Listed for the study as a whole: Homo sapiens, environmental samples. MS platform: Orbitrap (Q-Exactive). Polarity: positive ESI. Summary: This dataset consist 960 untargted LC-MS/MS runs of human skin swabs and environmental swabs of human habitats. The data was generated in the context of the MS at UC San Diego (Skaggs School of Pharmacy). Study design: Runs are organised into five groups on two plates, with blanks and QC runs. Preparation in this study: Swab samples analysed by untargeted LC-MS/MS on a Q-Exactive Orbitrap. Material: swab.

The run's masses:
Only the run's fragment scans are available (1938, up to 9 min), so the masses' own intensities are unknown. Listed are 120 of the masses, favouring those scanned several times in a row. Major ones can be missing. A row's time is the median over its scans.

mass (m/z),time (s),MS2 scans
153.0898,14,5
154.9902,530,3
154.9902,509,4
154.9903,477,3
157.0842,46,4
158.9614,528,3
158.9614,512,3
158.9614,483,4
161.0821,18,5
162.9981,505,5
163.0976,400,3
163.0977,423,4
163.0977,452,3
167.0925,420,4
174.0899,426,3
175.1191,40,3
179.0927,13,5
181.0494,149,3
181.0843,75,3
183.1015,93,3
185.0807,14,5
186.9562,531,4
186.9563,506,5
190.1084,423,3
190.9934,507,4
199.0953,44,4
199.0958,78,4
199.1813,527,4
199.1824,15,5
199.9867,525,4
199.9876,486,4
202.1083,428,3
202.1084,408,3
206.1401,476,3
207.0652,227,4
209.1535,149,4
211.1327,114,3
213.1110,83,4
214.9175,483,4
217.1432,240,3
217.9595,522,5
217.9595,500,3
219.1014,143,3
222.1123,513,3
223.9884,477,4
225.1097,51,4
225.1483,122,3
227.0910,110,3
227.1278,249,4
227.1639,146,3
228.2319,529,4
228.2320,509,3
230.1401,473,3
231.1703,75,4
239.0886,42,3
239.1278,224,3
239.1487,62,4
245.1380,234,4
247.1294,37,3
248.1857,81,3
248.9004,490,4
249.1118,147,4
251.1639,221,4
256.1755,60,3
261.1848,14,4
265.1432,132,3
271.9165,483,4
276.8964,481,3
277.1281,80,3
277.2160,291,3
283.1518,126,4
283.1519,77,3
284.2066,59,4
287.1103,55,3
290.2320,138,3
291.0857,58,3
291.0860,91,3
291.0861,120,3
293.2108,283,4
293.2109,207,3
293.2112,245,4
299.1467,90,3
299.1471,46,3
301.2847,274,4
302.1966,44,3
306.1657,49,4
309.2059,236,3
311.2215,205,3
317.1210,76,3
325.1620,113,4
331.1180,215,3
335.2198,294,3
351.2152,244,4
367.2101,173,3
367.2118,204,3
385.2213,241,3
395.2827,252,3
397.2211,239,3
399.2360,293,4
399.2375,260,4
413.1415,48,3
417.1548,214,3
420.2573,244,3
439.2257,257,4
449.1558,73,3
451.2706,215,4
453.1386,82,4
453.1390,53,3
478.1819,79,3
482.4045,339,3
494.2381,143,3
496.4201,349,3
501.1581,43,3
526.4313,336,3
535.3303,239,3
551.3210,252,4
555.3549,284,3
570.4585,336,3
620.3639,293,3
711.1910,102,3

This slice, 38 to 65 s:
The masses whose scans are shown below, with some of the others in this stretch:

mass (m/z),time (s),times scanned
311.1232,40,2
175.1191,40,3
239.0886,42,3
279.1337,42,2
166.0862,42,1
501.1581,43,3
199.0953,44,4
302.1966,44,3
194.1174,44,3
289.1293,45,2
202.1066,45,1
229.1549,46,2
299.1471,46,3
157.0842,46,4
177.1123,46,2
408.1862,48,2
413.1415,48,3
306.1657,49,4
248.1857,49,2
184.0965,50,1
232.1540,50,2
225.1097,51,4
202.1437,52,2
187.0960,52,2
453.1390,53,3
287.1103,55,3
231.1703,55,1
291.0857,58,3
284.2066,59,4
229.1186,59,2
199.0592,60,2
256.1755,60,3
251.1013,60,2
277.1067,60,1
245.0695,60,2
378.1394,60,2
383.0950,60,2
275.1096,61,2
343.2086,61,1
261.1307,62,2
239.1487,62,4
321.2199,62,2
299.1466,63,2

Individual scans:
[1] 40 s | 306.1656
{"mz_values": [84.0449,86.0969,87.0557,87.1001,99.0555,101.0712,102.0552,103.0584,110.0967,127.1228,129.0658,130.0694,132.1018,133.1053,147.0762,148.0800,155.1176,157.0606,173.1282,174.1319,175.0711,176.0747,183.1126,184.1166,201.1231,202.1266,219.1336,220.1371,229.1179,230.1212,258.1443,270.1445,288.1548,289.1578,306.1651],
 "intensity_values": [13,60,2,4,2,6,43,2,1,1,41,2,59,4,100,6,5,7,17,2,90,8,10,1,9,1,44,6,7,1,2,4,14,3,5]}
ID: Assigned ions: 175.0711 C6H11N2O4+, 147.0762 C5H11N2O3+. C12H24N3O6+; most likely C12H23N3O6 as [M+H]+. No structure assigned.
Structure candidates for C12H23N3O6 [M+H]+, most likely first:
Ser-Ser-Leu, CC(C)CC(NC(=O)C(CO)NC(=O)C(N)CO)C(=O)O: 49%
Ser-Ser-Ile, CCC(C)C(NC(=O)C(CO)NC(=O)C(N)CO)C(=O)O: 10%
something else: 41%

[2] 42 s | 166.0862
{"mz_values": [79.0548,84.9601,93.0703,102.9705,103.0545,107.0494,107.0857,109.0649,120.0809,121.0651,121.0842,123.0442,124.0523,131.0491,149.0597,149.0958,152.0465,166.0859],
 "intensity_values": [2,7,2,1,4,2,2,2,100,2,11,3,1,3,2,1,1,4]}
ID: Composition C9H12NO2+; not identified further. Possibly formed in the source.

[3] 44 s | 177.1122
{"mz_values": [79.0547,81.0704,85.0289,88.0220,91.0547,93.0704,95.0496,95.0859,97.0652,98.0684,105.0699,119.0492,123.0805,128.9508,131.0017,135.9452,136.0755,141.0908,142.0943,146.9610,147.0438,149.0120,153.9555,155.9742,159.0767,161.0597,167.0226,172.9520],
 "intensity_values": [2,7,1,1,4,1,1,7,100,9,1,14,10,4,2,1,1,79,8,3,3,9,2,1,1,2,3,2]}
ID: Peaks explained: 141.0908 C8H13O2+, 97.0652 C6H9O+, 81.0704 C6H9+. C8H17O4+; most likely C8H16O4 as [M+H]+. No structure assigned.
Structure candidates for C8H16O4 [M+H]+, most likely first:
CC(O)C1(O)CCC(O)OC1C (in silico): 18%
2,3-Dihydropyrenophorolic acid, CC(O)CCC(O)CCC(=O)O: 4%
something else: 78%

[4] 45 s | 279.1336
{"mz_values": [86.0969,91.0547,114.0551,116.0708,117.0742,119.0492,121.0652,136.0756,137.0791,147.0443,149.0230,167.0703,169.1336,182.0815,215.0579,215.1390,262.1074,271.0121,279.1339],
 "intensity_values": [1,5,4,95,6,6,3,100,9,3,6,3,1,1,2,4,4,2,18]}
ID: Assigned product ions: 149.0230 C8H5O3+, 136.0756 C8H10NO+, 119.0492 C8H7O+, 116.0708 C5H10NO2+, 114.0551 C5H8NO2+, 91.0547 C7H7+. Putatively tyrosyl-proline (C14H18N2O4, [M+H]+): NC(Cc1ccc(O)cc1)C(=O)N1CCCC1C(=O)O

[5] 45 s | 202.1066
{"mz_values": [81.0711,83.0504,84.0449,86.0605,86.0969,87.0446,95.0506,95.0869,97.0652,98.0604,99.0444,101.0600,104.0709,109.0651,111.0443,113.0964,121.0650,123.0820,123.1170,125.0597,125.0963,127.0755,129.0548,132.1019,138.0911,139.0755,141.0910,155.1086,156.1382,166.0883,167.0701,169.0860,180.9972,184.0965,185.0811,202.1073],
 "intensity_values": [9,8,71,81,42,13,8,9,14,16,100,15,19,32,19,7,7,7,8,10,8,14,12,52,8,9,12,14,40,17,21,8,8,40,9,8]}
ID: Assigned product ions: 184.0965 C9H14NO3+, 132.1019 C6H14NO2+, 99.0444 C5H7O2+, 86.0969 C5H12N+, 86.0605 C4H8NO+, 84.0449 C4H6NO+. Composition C9H16NO4+; not identified further. Possibly formed in the source.

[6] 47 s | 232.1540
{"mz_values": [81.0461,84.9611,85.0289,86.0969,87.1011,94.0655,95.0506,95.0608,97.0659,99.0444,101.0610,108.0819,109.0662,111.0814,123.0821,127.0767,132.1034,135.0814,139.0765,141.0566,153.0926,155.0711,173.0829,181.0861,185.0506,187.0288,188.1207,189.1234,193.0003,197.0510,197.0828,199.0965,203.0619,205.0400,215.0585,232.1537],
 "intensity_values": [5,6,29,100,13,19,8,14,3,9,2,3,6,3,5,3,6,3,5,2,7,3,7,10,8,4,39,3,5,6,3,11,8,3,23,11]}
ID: Peaks explained: 86.0969 C5H12N+, 85.0289 C4H5O2+. Composition C11H22NO4+; not identified further.

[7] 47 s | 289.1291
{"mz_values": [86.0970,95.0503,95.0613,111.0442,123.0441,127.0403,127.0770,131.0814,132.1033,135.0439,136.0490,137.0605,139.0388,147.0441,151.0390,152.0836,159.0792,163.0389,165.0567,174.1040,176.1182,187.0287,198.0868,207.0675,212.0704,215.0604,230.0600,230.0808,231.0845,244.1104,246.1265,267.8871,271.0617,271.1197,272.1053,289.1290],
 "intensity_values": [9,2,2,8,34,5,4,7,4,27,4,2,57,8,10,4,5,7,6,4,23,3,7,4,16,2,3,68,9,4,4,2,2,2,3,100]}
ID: Fragments: 230.0808 C13H12NO3+, 139.0388 C7H7O3+, 123.0441 C7H7O2+. C14H17N4O3+; most likely C14H16N4O3 as [M+H]+. No structure assigned.

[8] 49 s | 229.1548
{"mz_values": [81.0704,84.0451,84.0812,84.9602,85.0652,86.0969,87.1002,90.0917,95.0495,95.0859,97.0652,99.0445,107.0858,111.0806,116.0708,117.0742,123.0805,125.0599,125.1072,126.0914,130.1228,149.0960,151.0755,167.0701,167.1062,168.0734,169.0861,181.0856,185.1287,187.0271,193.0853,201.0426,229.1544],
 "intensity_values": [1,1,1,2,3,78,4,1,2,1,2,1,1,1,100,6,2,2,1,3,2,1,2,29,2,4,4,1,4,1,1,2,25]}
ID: Assigned ions: 116.0708 C5H10NO2+, 86.0969 C5H12N+. C11H21N2O3+; most likely C11H20N2O3 as [M+H]+. No structure assigned. Likely class: Carboxylic acids and derivatives.
Structure candidates for C11H20N2O3 [M+H]+, most likely first:
Leucylproline, CC(C)CC(N)C(=O)N1CCCC1C(=O)O: 9%
H-Ile-Pro-OH, CCC(C)C(N)C(=O)N1CCCC1C(=O)O: 3%
something else: 88%

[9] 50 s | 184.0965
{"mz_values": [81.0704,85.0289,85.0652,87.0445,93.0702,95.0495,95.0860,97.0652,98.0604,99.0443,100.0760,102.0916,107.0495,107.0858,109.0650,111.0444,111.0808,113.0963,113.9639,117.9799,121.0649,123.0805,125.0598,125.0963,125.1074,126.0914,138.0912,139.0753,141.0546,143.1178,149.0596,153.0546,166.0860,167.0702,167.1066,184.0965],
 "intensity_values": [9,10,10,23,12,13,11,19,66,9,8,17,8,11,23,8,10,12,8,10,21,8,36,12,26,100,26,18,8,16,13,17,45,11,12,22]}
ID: Peaks explained: 166.0860 C9H12NO2+, 138.0912 C8H12NO+, 126.0914 C7H12NO+, 125.0598 C7H9O2+, 109.0650 C7H9O+, 98.0604 C5H8NO+. Composition C9H14NO3+; not identified further.

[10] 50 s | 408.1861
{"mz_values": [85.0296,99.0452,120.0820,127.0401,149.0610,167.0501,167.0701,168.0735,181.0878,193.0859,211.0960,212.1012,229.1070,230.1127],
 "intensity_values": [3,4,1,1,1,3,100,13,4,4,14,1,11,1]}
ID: Peaks explained: 229.1070 C11H17O5+, 211.0960 C11H15O4+, 193.0859 C11H13O3+, 167.0701 C9H11O3+. Tentatively COc1cc(CC(O)CO)cc(OC)c1OC1OC(CO)C(O)C(O)C1O or a related isomer (C17H26O10, [M+NH4]+).

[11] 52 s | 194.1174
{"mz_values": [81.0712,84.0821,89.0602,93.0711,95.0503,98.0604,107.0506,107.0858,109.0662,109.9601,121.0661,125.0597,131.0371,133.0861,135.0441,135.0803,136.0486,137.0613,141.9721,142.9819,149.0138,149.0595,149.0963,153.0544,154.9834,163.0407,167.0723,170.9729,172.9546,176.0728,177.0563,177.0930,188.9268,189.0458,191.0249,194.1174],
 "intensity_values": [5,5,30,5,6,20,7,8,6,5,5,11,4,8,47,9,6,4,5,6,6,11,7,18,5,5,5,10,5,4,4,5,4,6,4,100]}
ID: Precursor loses CH3NO to 149.0963, C2H7N to 149.0595, C3H9N to 135.0441. Assigned product ions: 149.0595 C9H9O2+, 135.0803 C9H11O+, 135.0441 C8H7O2+, 125.0597 C7H9O2+, 107.0858 C8H11+, 98.0604 C5H8NO+. C11H16NO2+; most likely C11H15NO2 as [M+H]+. No structure assigned.

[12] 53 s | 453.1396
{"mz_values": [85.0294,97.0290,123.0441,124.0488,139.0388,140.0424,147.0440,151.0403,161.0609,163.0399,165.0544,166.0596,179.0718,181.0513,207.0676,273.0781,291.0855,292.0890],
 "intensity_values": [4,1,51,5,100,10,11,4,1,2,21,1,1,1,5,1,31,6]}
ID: Assigned product ions: 291.0855 C15H15O6+, 165.0544 C9H9O3+, 139.0388 C7H7O3+, 123.0441 C7H7O2+. Tentatively Catechin 7-O-glucopyranoside, OCC1OC(Oc2cc(O)c3c(c2)OC(c2ccc(O)c(O)c2)C(O)C3)C(O)C(O)C1O or a related isomer (C21H24O11, [M+H]+). Likely class: Flavonoids.

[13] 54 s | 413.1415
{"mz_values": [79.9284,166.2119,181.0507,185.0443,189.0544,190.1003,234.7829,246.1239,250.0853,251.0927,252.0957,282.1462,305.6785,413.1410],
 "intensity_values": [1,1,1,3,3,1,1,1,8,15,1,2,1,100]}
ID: Elutes with scan 10, and together they fit one molecule, C17H26O10, as [M+NH4]+ there and [M+Na]+ here. That would make the ion C17H26NaO10+.

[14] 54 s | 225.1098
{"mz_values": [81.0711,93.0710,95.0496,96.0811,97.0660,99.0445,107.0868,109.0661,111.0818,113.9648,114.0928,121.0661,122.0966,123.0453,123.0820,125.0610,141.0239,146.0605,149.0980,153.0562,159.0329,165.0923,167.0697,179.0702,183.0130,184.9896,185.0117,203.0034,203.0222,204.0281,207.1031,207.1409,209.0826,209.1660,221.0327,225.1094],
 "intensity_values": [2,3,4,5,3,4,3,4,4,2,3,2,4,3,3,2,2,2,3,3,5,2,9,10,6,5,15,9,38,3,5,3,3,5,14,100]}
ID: Peaks explained: 99.0445 C5H7O2+, 95.0496 C6H7O+. C10H18NaO4+; most likely C10H18O4 as [M+Na]+. No structure assigned.

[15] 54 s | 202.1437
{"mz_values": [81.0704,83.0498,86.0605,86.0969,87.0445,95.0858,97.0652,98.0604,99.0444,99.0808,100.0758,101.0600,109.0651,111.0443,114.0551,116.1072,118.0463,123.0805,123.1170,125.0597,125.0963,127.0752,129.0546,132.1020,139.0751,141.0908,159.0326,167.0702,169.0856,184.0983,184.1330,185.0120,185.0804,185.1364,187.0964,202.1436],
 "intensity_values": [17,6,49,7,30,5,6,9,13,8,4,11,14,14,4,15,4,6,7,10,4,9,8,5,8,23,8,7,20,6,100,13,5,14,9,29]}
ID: Assigned ions: 184.1330 C10H18NO2+, 141.0908 C8H13O2+, 116.1072 C6H14NO+, 87.0445 C4H7O2+, 86.0605 C4H8NO+, 81.0704 C6H9+. C10H20NO3+; most likely C10H19NO3 as [M+H]+. No structure assigned.

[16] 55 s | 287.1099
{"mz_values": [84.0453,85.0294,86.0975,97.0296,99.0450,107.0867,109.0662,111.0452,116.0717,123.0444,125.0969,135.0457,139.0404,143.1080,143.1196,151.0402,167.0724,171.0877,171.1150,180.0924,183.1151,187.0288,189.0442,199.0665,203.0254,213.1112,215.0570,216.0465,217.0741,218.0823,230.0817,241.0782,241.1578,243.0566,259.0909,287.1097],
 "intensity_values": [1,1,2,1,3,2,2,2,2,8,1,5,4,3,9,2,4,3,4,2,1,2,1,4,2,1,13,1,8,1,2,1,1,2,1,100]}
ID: Low-mass fragments fit 171.0877 C6H11N4O2+, 123.0444 C7H7O2+. No confident formula. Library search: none.

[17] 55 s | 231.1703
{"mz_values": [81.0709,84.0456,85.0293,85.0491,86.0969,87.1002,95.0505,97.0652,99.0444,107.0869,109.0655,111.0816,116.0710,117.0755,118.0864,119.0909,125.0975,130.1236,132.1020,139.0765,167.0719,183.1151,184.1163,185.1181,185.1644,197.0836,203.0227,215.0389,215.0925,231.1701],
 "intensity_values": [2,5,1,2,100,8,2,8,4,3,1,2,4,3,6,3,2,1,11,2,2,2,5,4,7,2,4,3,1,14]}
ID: Fragment formulas: 185.1644 C10H21N2O+, 132.1020 C6H14NO2+, 118.0864 C5H12NO2+, 97.0652 C6H9O+, 86.0969 C5H12N+. C11H23N2O3+; most likely C11H22N2O3 as [M+H]+. No structure assigned.

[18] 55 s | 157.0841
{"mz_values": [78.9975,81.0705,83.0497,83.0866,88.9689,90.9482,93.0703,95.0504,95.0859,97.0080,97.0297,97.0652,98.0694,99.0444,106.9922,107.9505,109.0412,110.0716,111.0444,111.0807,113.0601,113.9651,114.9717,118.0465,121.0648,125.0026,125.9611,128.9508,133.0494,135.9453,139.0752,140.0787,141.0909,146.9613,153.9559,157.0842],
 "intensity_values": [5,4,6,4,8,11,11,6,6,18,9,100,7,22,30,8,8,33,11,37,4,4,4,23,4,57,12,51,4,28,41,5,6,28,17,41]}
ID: Ion formula probably C6H14NaO3+. The call may need more than this one scan. Much of the strong signal is not assigned to this ion.

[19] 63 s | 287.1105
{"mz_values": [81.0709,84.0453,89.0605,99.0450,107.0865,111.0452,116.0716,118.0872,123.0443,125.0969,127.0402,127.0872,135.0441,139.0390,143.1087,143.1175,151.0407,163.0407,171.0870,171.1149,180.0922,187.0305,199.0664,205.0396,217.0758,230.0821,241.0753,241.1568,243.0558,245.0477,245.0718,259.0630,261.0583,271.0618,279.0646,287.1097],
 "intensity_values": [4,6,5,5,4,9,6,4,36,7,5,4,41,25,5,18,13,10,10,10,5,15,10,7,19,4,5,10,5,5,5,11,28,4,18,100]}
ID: Low-mass fragments fit 123.0443 C7H7O2+. No confident formula. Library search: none.

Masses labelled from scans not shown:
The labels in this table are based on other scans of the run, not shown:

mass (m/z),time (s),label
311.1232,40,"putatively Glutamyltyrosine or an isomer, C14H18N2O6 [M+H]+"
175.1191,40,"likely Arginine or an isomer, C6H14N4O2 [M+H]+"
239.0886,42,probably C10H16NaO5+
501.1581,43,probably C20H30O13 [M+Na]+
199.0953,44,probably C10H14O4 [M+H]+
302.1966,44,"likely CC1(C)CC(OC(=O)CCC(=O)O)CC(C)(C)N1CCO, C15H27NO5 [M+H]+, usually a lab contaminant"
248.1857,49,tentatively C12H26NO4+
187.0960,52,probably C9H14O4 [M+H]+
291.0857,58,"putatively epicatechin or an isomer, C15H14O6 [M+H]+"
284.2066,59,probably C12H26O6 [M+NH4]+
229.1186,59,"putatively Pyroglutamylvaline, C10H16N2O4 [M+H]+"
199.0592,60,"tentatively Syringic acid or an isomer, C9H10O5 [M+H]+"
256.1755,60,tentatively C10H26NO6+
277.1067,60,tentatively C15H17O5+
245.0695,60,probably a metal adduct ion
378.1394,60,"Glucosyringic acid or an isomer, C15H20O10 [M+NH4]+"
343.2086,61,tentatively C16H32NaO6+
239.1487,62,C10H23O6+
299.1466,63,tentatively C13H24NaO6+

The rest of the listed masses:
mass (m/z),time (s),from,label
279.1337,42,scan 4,"putatively tyrosyl-proline, C14H18N2O4 [M+H]+"
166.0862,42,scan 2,C9H12NO2+
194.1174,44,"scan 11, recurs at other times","probably C11H15NO2 [M+H]+ (perhaps background, or a peak's tail)"
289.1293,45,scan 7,probably C14H16N4O3 [M+H]+
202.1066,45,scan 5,C9H16NO4+
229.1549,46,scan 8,probably C11H20N2O3 [M+H]+
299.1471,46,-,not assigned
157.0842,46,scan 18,tentatively C6H14NaO3+ (the spectrum may be mixed)
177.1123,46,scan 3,probably C8H16O4 [M+H]+
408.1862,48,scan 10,"tentatively COc1cc(CC(O)CO)cc(OC)c1OC1OC(CO)C(O)C(O)C1O or an isomer, C17H26O10 [M+NH4]+"
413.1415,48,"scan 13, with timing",probably [M+Na]+ of the molecule that gives 408.1862 (tentatively COc1cc(CC(O)CO)cc(OC)c1OC1OC(CO)C(O)C(O)C1O or an isomer)
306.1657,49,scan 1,probably C12H23N3O6 [M+H]+
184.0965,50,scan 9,C9H14NO3+
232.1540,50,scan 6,C11H22NO4+
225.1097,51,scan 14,probably C10H18O4 [M+Na]+
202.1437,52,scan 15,probably C10H19NO3 [M+H]+
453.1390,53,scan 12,"tentatively Catechin 7-O-glucopyranoside or an isomer, C21H24O11 [M+H]+"
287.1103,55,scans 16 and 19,not assigned
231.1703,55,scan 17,probably C11H22N2O3 [M+H]+
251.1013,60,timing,probably [M+Na]+ of the molecule that gives 229.1186 (putatively Pyroglutamylvaline)
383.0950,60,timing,probably [M+Na]+ of the molecule that gives 378.1394 (Glucosyringic acid or an isomer)
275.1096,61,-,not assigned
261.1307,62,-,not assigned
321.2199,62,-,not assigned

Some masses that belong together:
- At 48 s, 2 masses probably come from one molecule, tentatively COc1cc(CC(O)CO)cc(OC)c1OC1OC(CO)C(O)C(O)C1O or an isomer (C17H26O10): 408.1862 [M+NH4]+ and 413.1415 [M+Na]+.
- At 59 s, 2 masses probably come from one molecule, putatively Pyroglutamylvaline (C10H16N2O4): 229.1186 [M+H]+ and 251.1013 [M+Na]+.
- At 60 s, 2 masses probably come from one molecule, Glucosyringic acid or an isomer (C15H20O10): 378.1394 [M+NH4]+ and 383.0950 [M+Na]+.